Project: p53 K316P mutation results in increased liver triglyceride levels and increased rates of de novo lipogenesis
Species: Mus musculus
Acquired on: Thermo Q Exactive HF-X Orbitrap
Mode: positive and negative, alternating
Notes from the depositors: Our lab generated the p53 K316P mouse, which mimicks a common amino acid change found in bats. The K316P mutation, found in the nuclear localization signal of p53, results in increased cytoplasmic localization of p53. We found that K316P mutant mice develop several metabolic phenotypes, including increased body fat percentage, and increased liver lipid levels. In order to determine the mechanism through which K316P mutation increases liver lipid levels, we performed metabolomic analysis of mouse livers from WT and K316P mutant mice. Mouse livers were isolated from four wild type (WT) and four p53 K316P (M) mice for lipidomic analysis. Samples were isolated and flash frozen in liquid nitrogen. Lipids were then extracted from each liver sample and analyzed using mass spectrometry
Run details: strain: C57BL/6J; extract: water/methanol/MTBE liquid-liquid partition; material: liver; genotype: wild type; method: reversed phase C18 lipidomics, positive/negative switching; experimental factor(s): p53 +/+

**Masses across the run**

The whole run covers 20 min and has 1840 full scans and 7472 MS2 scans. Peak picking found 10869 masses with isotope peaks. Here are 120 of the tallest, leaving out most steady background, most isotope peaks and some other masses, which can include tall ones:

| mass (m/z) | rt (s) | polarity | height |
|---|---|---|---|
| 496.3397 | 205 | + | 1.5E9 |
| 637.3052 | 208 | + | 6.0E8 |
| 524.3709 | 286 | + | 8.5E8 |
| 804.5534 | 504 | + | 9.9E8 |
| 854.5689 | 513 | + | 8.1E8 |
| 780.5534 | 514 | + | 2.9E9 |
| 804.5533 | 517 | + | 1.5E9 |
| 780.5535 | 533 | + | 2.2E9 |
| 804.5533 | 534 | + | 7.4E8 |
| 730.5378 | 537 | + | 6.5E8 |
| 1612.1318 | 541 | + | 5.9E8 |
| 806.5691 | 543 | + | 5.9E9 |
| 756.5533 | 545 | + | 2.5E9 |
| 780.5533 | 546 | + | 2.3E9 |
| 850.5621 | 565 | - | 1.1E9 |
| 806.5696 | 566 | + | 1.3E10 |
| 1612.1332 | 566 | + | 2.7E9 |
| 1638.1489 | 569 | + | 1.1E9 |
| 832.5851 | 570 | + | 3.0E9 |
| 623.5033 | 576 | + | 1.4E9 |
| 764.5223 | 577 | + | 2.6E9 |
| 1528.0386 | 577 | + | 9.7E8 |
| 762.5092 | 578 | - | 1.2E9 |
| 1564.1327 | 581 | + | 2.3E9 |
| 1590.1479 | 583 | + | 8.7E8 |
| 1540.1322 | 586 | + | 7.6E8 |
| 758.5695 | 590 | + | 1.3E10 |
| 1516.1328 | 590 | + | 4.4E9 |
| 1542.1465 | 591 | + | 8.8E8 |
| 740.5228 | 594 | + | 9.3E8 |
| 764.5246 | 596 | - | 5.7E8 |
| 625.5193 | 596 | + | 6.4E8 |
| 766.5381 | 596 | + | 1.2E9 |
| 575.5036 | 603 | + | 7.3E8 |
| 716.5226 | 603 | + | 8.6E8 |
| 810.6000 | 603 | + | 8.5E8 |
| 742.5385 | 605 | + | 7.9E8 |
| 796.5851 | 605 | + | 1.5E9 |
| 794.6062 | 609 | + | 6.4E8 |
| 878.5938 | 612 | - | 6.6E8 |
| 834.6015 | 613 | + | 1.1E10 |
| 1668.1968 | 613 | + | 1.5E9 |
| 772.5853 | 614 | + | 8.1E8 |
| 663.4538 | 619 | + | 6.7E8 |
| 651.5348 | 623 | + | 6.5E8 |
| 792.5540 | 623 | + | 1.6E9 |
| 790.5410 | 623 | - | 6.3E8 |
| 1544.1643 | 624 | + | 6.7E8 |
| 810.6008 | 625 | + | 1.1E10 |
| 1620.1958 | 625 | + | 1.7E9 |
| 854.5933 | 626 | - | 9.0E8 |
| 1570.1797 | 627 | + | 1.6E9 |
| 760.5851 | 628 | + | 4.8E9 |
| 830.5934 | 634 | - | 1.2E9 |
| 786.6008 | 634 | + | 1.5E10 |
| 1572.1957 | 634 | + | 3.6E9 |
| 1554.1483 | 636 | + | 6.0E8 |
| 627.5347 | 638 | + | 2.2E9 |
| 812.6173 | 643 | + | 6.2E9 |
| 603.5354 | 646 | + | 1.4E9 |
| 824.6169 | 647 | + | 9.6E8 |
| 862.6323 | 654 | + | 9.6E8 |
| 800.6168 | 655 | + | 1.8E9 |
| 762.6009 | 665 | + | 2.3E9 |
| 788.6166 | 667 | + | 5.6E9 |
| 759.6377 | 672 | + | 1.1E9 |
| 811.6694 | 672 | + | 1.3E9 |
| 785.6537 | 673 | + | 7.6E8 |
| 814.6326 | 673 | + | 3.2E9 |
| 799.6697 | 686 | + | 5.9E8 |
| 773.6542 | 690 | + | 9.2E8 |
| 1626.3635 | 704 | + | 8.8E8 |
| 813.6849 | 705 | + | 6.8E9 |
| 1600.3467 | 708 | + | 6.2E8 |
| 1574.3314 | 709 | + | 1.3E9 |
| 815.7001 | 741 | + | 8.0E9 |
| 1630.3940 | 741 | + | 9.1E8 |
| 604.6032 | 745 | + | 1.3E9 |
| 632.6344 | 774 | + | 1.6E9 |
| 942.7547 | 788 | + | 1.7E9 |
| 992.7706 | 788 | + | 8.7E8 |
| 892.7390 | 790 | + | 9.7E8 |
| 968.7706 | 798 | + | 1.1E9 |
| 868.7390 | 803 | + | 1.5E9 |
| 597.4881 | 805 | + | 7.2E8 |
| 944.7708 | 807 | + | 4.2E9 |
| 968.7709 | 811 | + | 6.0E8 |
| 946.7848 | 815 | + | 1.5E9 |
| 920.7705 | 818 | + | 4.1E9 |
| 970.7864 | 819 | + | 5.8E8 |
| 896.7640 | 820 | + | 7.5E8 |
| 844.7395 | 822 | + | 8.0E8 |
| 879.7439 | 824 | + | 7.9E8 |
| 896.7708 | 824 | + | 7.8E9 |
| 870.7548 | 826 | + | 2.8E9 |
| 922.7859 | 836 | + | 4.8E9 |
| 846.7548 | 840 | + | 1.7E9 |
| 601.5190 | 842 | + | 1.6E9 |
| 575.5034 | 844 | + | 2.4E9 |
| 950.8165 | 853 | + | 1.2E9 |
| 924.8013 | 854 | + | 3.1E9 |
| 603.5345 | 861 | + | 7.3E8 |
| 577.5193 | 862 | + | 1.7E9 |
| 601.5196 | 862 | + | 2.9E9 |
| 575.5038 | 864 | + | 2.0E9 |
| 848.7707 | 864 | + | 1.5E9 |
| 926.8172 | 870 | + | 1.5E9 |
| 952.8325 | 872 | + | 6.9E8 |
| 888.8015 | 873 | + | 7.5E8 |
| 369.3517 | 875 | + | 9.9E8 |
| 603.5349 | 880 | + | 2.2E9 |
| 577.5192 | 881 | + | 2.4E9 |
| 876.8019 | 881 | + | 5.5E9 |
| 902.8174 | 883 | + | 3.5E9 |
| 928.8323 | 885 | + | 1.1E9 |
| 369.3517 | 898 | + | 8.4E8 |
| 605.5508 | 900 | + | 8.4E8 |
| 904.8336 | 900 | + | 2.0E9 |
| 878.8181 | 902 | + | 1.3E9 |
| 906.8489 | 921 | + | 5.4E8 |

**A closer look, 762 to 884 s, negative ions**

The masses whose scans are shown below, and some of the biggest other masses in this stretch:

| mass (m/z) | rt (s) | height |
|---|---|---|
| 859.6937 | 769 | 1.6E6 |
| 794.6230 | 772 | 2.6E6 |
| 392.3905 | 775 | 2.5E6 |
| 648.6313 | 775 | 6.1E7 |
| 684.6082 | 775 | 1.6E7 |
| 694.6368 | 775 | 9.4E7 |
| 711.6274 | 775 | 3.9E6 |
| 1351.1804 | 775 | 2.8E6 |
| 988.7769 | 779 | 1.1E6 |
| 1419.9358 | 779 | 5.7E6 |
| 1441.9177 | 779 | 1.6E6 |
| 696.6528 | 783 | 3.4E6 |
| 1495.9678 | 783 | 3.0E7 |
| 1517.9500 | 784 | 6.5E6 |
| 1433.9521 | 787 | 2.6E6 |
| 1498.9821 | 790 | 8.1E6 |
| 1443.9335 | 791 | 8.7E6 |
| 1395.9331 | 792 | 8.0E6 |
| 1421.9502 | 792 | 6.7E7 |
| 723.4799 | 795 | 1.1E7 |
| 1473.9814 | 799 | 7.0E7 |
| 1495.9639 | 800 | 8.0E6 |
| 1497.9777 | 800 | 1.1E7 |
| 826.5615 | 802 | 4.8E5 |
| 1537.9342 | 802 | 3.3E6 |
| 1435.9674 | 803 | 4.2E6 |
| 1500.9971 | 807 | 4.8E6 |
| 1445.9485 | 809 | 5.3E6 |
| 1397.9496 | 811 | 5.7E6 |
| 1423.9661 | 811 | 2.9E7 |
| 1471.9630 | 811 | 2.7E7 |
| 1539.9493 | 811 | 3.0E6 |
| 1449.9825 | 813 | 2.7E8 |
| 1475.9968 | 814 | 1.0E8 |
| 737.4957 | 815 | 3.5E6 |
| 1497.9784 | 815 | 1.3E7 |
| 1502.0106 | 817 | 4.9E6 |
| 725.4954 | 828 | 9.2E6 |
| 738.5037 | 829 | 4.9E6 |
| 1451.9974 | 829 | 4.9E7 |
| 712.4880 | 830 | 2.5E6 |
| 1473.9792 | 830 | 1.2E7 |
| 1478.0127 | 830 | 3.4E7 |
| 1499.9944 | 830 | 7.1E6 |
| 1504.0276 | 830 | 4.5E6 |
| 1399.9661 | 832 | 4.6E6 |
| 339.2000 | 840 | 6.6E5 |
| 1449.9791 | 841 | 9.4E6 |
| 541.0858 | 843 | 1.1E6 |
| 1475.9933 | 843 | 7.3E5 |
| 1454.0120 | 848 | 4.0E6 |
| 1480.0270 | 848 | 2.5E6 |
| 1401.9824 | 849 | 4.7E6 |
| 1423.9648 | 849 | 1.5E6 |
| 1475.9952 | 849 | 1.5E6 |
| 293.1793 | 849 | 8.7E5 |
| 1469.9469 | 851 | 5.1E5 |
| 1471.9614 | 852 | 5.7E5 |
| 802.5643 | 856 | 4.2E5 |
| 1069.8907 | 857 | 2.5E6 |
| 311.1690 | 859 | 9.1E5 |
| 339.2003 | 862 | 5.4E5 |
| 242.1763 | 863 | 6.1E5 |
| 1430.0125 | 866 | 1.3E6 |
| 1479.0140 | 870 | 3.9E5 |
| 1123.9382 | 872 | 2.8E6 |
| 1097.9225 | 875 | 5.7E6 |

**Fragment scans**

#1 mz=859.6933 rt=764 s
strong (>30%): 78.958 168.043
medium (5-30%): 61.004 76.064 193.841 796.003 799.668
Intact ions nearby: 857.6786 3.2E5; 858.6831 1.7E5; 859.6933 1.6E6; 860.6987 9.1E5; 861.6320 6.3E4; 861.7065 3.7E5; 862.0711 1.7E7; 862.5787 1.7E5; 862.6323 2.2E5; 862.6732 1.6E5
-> Level 3: SM 42:1;O2 | C47H95N2O6P | [M+HCOO]-.
Fragment ions:
  m/z 168.043 C8H8O4-•

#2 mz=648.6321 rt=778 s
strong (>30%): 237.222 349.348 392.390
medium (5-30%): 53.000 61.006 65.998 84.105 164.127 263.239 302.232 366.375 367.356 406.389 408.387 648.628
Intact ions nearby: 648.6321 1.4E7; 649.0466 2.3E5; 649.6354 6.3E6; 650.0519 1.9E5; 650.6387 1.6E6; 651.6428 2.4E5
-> Probably Cer 42:1;O2, C42H83NO3, as [M-H]-. A better scan would help confirm this.
Fragment ions:
  m/z 648.628 precursor
  m/z 408.387 C26H50NO2-
  m/z 392.390 C26H50NO-
  m/z 366.375 C24H48NO-
  m/z 349.348 C24H45O-
  m/z 263.239 C18H31O-
  m/z 65.998 C3NO-

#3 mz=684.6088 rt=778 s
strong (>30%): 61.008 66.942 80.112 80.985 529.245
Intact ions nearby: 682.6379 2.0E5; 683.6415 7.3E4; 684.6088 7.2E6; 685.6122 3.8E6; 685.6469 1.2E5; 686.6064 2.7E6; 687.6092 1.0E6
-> Appears at about the same time as scan 2, and the two masses fit one molecule, C42H83NO3, as [M-H]- there and [M+Cl]- here. That would make the ion C42H83ClNO3-.

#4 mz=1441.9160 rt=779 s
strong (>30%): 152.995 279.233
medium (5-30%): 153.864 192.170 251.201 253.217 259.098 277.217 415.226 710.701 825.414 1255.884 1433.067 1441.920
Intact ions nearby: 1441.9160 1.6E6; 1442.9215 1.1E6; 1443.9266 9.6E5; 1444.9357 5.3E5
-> Probably CL 70:8, C79H138O17P2, as [M+Na-2H]-. Another ion of the same compound would help confirm this.
Fragment ions:
  m/z 1441.920 precursor
  m/z 279.233 C18H31O2-
  m/z 277.217 C16H30NaO2-
  m/z 259.098 C15H15O4-
  m/z 251.201 C14H28NaO2-

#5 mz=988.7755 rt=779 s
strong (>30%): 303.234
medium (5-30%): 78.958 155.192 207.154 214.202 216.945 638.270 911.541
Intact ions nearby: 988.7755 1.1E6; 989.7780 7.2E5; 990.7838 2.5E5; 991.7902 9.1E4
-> Tentatively the lipid PE 54:5 (C59H108NO8P, [M-H]-).
Fragment ions:
  m/z 303.234 C20H31O2-

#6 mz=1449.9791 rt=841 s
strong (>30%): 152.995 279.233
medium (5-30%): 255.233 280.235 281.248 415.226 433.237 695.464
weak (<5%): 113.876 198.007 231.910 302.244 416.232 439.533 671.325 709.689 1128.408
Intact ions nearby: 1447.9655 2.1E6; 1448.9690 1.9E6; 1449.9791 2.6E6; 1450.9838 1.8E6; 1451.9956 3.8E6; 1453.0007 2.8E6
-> C81H143O17P2-; most likely C81H144O17P2 as [M-H]-. No structure assigned. Class: Glycerophospholipids. A better scan would help confirm this.
Fragment ions:
  m/z 433.237 C21H38O7P-
  m/z 415.226 C21H36O6P-
  m/z 279.233 C18H31O2-
  m/z 255.233 C16H31O2-

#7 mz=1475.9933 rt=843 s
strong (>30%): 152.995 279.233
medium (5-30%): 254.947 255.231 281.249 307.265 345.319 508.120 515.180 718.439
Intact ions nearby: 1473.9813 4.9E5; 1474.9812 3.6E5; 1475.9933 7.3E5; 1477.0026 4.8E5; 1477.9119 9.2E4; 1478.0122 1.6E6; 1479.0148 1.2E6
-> Best ion formula, uncertain: C83H145O17P2-.

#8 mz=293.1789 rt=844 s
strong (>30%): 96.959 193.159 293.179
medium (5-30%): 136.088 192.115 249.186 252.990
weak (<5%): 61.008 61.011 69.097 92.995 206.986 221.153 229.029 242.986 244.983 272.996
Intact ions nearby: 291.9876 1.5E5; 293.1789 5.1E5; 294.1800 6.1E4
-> C14H29O4S-; most likely C14H30O4S as [M-H]-. No structure assigned.

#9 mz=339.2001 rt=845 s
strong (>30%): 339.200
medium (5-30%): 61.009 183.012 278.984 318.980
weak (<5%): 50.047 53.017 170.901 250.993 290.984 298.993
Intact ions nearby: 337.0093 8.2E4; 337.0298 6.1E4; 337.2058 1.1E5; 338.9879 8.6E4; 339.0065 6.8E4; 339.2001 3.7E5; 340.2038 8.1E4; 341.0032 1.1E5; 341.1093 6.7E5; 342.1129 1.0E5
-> C19H31O3S-; most likely C19H32O3S as [M-H]-. No structure assigned.

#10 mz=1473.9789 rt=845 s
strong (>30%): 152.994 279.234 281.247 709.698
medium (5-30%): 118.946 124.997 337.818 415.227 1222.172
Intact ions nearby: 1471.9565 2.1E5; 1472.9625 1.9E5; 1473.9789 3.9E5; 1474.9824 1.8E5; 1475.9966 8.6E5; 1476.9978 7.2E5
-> Best ion formula, uncertain: C83H143O17P2-.

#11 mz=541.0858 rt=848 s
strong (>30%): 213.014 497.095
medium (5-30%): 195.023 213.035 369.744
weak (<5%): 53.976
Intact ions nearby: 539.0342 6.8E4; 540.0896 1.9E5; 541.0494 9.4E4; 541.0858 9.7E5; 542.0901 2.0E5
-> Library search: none. Formula candidates: C30H16F3N2O3S-, score 0.20.

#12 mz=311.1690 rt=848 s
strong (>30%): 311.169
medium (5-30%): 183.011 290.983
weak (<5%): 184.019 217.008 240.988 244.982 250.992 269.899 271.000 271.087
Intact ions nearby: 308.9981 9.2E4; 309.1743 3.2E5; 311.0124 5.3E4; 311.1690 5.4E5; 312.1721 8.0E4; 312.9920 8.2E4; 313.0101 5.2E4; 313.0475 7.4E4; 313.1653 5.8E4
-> C17H27O3S-; most likely C17H28O3S as [M-H]-. No structure assigned.

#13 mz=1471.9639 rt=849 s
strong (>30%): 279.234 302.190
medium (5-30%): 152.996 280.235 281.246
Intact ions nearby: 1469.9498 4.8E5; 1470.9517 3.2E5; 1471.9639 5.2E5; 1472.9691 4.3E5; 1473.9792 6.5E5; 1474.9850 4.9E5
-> C81H142NaO17P2-; most likely C81H144O17P2 as [M+Na-2H]-. No structure assigned. Class: Glycerophospholipids. Another ion of the same compound would help confirm this.
Fragment ions:
  m/z 302.190 C19H26O3-•
  m/z 281.246 C16H34NaO2-
  m/z 279.234 C18H31O2-

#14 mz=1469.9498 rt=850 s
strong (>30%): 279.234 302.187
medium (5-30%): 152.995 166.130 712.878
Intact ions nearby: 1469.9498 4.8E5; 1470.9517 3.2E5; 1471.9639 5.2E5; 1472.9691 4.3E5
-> Tentatively the lipid CL 74:11 (C83H140O17P2, [M-H]-).
Fragment ions:
  m/z 279.234 C18H31O2-

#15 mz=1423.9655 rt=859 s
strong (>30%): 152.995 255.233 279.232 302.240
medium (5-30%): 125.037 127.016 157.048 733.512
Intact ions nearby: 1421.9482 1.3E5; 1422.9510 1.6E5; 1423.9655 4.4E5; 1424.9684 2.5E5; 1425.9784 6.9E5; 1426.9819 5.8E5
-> C79H141O17P2-; most likely C79H142O17P2 as [M-H]-. No structure assigned.
Fragment ions:
  m/z 255.233 C16H31O2-
  m/z 127.016 C2H8O4P-

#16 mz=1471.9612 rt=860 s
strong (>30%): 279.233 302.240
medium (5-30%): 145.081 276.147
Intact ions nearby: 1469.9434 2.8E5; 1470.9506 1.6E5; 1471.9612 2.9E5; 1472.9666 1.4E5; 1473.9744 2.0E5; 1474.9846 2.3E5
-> C81H142NaO17P2-; most likely C81H144O17P2 as [M+Na-2H]-. No structure assigned. Class: Glycerophospholipids. Another ion of the same compound would help confirm this.
Fragment ions:
  m/z 279.233 C18H31O2-

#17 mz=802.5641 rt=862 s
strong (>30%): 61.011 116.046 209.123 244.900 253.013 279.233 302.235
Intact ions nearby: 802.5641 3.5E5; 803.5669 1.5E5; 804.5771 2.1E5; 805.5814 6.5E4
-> Tentatively the lipid PC 34:2 (C42H80NO8P, [M+HCOO]-). A better scan would help confirm this.
Fragment ions:
  m/z 302.235 C16H32NO4-
  m/z 279.233 C18H31O2-
  m/z 253.013 C7H10O8P-
  m/z 209.123 C15H15N-•

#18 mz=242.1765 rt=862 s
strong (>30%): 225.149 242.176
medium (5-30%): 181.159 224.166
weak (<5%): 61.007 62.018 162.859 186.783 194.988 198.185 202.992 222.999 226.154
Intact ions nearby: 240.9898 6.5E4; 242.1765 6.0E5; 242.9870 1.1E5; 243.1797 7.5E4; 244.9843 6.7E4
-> Best ion formula, uncertain: C13H24NO3-. The call may need more than this one scan.

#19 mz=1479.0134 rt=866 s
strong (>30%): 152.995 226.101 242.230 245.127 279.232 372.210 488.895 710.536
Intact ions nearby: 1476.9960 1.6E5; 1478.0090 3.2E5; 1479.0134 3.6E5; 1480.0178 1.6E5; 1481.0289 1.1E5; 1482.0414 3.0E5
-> Best ion formula, uncertain: C83H147O17P2-. The selected precursor is its M+1 isotope peak.

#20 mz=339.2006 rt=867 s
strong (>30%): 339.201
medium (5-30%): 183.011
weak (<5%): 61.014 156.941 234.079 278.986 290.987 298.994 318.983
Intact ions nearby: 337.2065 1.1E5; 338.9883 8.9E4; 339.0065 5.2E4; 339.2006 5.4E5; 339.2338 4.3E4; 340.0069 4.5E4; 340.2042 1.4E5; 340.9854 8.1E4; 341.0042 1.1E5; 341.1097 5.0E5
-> C19H31O3S-; most likely C19H32O3S as [M-H]-. No structure assigned.

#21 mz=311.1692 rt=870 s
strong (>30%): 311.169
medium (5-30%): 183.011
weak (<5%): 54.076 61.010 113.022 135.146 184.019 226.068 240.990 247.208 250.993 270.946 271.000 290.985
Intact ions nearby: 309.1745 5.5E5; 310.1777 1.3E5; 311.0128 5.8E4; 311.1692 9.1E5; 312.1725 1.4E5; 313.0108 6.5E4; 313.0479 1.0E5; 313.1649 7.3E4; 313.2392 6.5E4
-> C17H27O3S-; most likely C17H28O3S as [M-H]-. No structure assigned.

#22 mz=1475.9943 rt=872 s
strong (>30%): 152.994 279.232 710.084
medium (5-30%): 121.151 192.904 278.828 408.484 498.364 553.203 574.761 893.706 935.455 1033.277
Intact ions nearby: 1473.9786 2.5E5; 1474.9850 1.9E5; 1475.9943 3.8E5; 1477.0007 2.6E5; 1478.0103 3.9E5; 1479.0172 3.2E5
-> Best ion formula, uncertain: C83H145O17P2-. A better scan would help confirm this. Some main peaks are unassigned, so the spectrum may be mixed.

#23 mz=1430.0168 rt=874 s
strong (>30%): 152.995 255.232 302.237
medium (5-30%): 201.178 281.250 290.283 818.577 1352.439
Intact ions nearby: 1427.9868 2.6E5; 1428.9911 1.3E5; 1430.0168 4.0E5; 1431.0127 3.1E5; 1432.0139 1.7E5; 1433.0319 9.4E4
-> Best ion formula, uncertain: C79H147O17P2-. A better scan would help confirm this.

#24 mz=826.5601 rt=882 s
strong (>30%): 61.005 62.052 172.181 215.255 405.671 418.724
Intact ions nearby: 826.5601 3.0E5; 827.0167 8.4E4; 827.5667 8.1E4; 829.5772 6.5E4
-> Best ion formula, uncertain: C45H81NO10P-. Some main peaks are unassigned, so the spectrum may be mixed.

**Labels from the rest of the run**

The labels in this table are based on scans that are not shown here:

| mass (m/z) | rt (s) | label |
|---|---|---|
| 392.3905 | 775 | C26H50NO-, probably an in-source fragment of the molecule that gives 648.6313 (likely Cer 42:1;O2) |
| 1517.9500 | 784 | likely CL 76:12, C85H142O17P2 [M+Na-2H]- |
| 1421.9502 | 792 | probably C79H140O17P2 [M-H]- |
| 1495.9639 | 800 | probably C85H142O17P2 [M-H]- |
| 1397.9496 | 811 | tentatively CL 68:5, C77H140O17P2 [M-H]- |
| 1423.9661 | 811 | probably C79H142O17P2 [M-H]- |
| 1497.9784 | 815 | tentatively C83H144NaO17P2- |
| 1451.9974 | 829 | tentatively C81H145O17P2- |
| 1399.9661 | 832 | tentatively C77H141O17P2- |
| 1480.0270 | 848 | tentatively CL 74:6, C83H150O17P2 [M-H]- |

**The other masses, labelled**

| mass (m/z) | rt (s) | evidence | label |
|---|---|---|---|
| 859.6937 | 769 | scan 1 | SM 42:1;O2, C47H95N2O6P [M+HCOO]- |
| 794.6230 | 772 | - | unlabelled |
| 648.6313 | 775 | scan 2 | likely Cer 42:1;O2, C42H83NO3 [M-H]- |
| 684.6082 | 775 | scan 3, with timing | probably [M+Cl]- of the molecule that gives 648.6313 (likely Cer 42:1;O2) |
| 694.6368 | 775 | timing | probably [M+HCOO]- of the molecule that gives 648.6313 (likely Cer 42:1;O2) |
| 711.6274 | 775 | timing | probably [M+NO3]- of the molecule that gives 648.6313 (likely Cer 42:1;O2) |
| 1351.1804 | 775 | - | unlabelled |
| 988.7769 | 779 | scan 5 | tentatively PE 54:5, C59H108NO8P [M-H]- |
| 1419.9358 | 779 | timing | probably [M-H]- of the molecule that gives 1441.9177 (likely CL 70:8) |
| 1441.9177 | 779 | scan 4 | likely CL 70:8, C79H138O17P2 [M+Na-2H]- |
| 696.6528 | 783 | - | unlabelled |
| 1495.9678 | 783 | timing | probably [M-H]- of the molecule that gives 1517.9500 (likely CL 76:12) |
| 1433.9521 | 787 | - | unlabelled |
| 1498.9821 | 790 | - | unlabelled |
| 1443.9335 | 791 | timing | probably [M+Na-2H]- of the molecule that gives 1421.9502 (C79H140O17P2) |
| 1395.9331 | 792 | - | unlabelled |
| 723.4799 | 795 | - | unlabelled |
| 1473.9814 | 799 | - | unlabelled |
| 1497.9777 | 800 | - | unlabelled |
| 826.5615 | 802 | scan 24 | tentatively C45H81NO10P- (the spectrum may be mixed) |
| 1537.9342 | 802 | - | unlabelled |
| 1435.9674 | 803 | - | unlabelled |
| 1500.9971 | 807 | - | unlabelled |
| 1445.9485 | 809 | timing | probably [M+Na-2H]- of the molecule that gives 1423.9661 (C79H142O17P2) |
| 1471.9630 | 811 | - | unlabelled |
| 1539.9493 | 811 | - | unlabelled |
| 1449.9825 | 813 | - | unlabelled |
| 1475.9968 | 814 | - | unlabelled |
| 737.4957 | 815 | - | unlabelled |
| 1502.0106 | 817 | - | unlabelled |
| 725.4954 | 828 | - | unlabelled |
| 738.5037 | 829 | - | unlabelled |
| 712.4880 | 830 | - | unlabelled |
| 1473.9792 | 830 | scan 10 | tentatively C83H143O17P2- |
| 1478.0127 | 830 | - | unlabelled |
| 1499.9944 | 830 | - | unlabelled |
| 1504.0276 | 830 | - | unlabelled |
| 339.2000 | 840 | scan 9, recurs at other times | probably C19H32O3S [M-H]- (perhaps background, or a peak's tail) |
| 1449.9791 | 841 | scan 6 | probably C81H144O17P2 [M-H]- |
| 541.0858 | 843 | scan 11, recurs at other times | unlabelled (perhaps background, or a peak's tail) |
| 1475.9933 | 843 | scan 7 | tentatively C83H145O17P2- |
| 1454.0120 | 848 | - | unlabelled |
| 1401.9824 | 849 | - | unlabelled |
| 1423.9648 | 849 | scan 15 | probably C79H142O17P2 [M-H]- |
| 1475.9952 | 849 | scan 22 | tentatively C83H145O17P2- (the spectrum may be mixed) |
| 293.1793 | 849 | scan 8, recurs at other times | probably C14H30O4S [M-H]- (perhaps background, or a peak's tail) |
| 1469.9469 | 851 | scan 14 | tentatively CL 74:11, C83H140O17P2 [M-H]- |
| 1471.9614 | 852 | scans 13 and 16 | probably C81H144O17P2 [M+Na-2H]- |
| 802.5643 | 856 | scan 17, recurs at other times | tentatively PC 34:2, C42H80NO8P [M+HCOO]- (perhaps background, or a peak's tail) |
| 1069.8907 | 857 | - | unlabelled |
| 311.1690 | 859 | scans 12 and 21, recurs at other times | probably C17H28O3S [M-H]- (perhaps background, or a peak's tail) |
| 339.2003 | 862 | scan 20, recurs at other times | probably C19H32O3S [M-H]- (perhaps background, or a peak's tail) |
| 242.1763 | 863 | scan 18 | tentatively C13H24NO3- |
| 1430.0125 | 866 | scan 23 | tentatively C79H147O17P2- |
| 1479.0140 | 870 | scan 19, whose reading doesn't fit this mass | unlabelled |
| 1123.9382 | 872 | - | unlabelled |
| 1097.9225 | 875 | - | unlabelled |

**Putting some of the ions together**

- At 775 s, 5 masses probably come from one molecule, likely Cer 42:1;O2 (C42H83NO3): 648.6313 [M-H]-, 694.6368 [M+HCOO]-, 684.6082 [M+Cl]-, 711.6274 [M+NO3]- and 392.3905 fragment.
- At 779 s, 2 masses probably come from one molecule, likely CL 70:8 (C79H138O17P2): 1441.9177 [M+Na-2H]- and 1419.9358 [M-H]-.
- At 784 s, 2 masses probably come from one molecule, likely CL 76:12 (C85H142O17P2): 1517.9500 [M+Na-2H]- and 1495.9678 [M-H]-.
- At 792 s, 2 masses probably come from one molecule, C79H140O17P2: 1421.9502 [M-H]- and 1443.9335 [M+Na-2H]-.
- At 811 s, 2 masses probably come from one molecule, C79H142O17P2: 1423.9661 [M-H]- and 1445.9485 [M+Na-2H]-.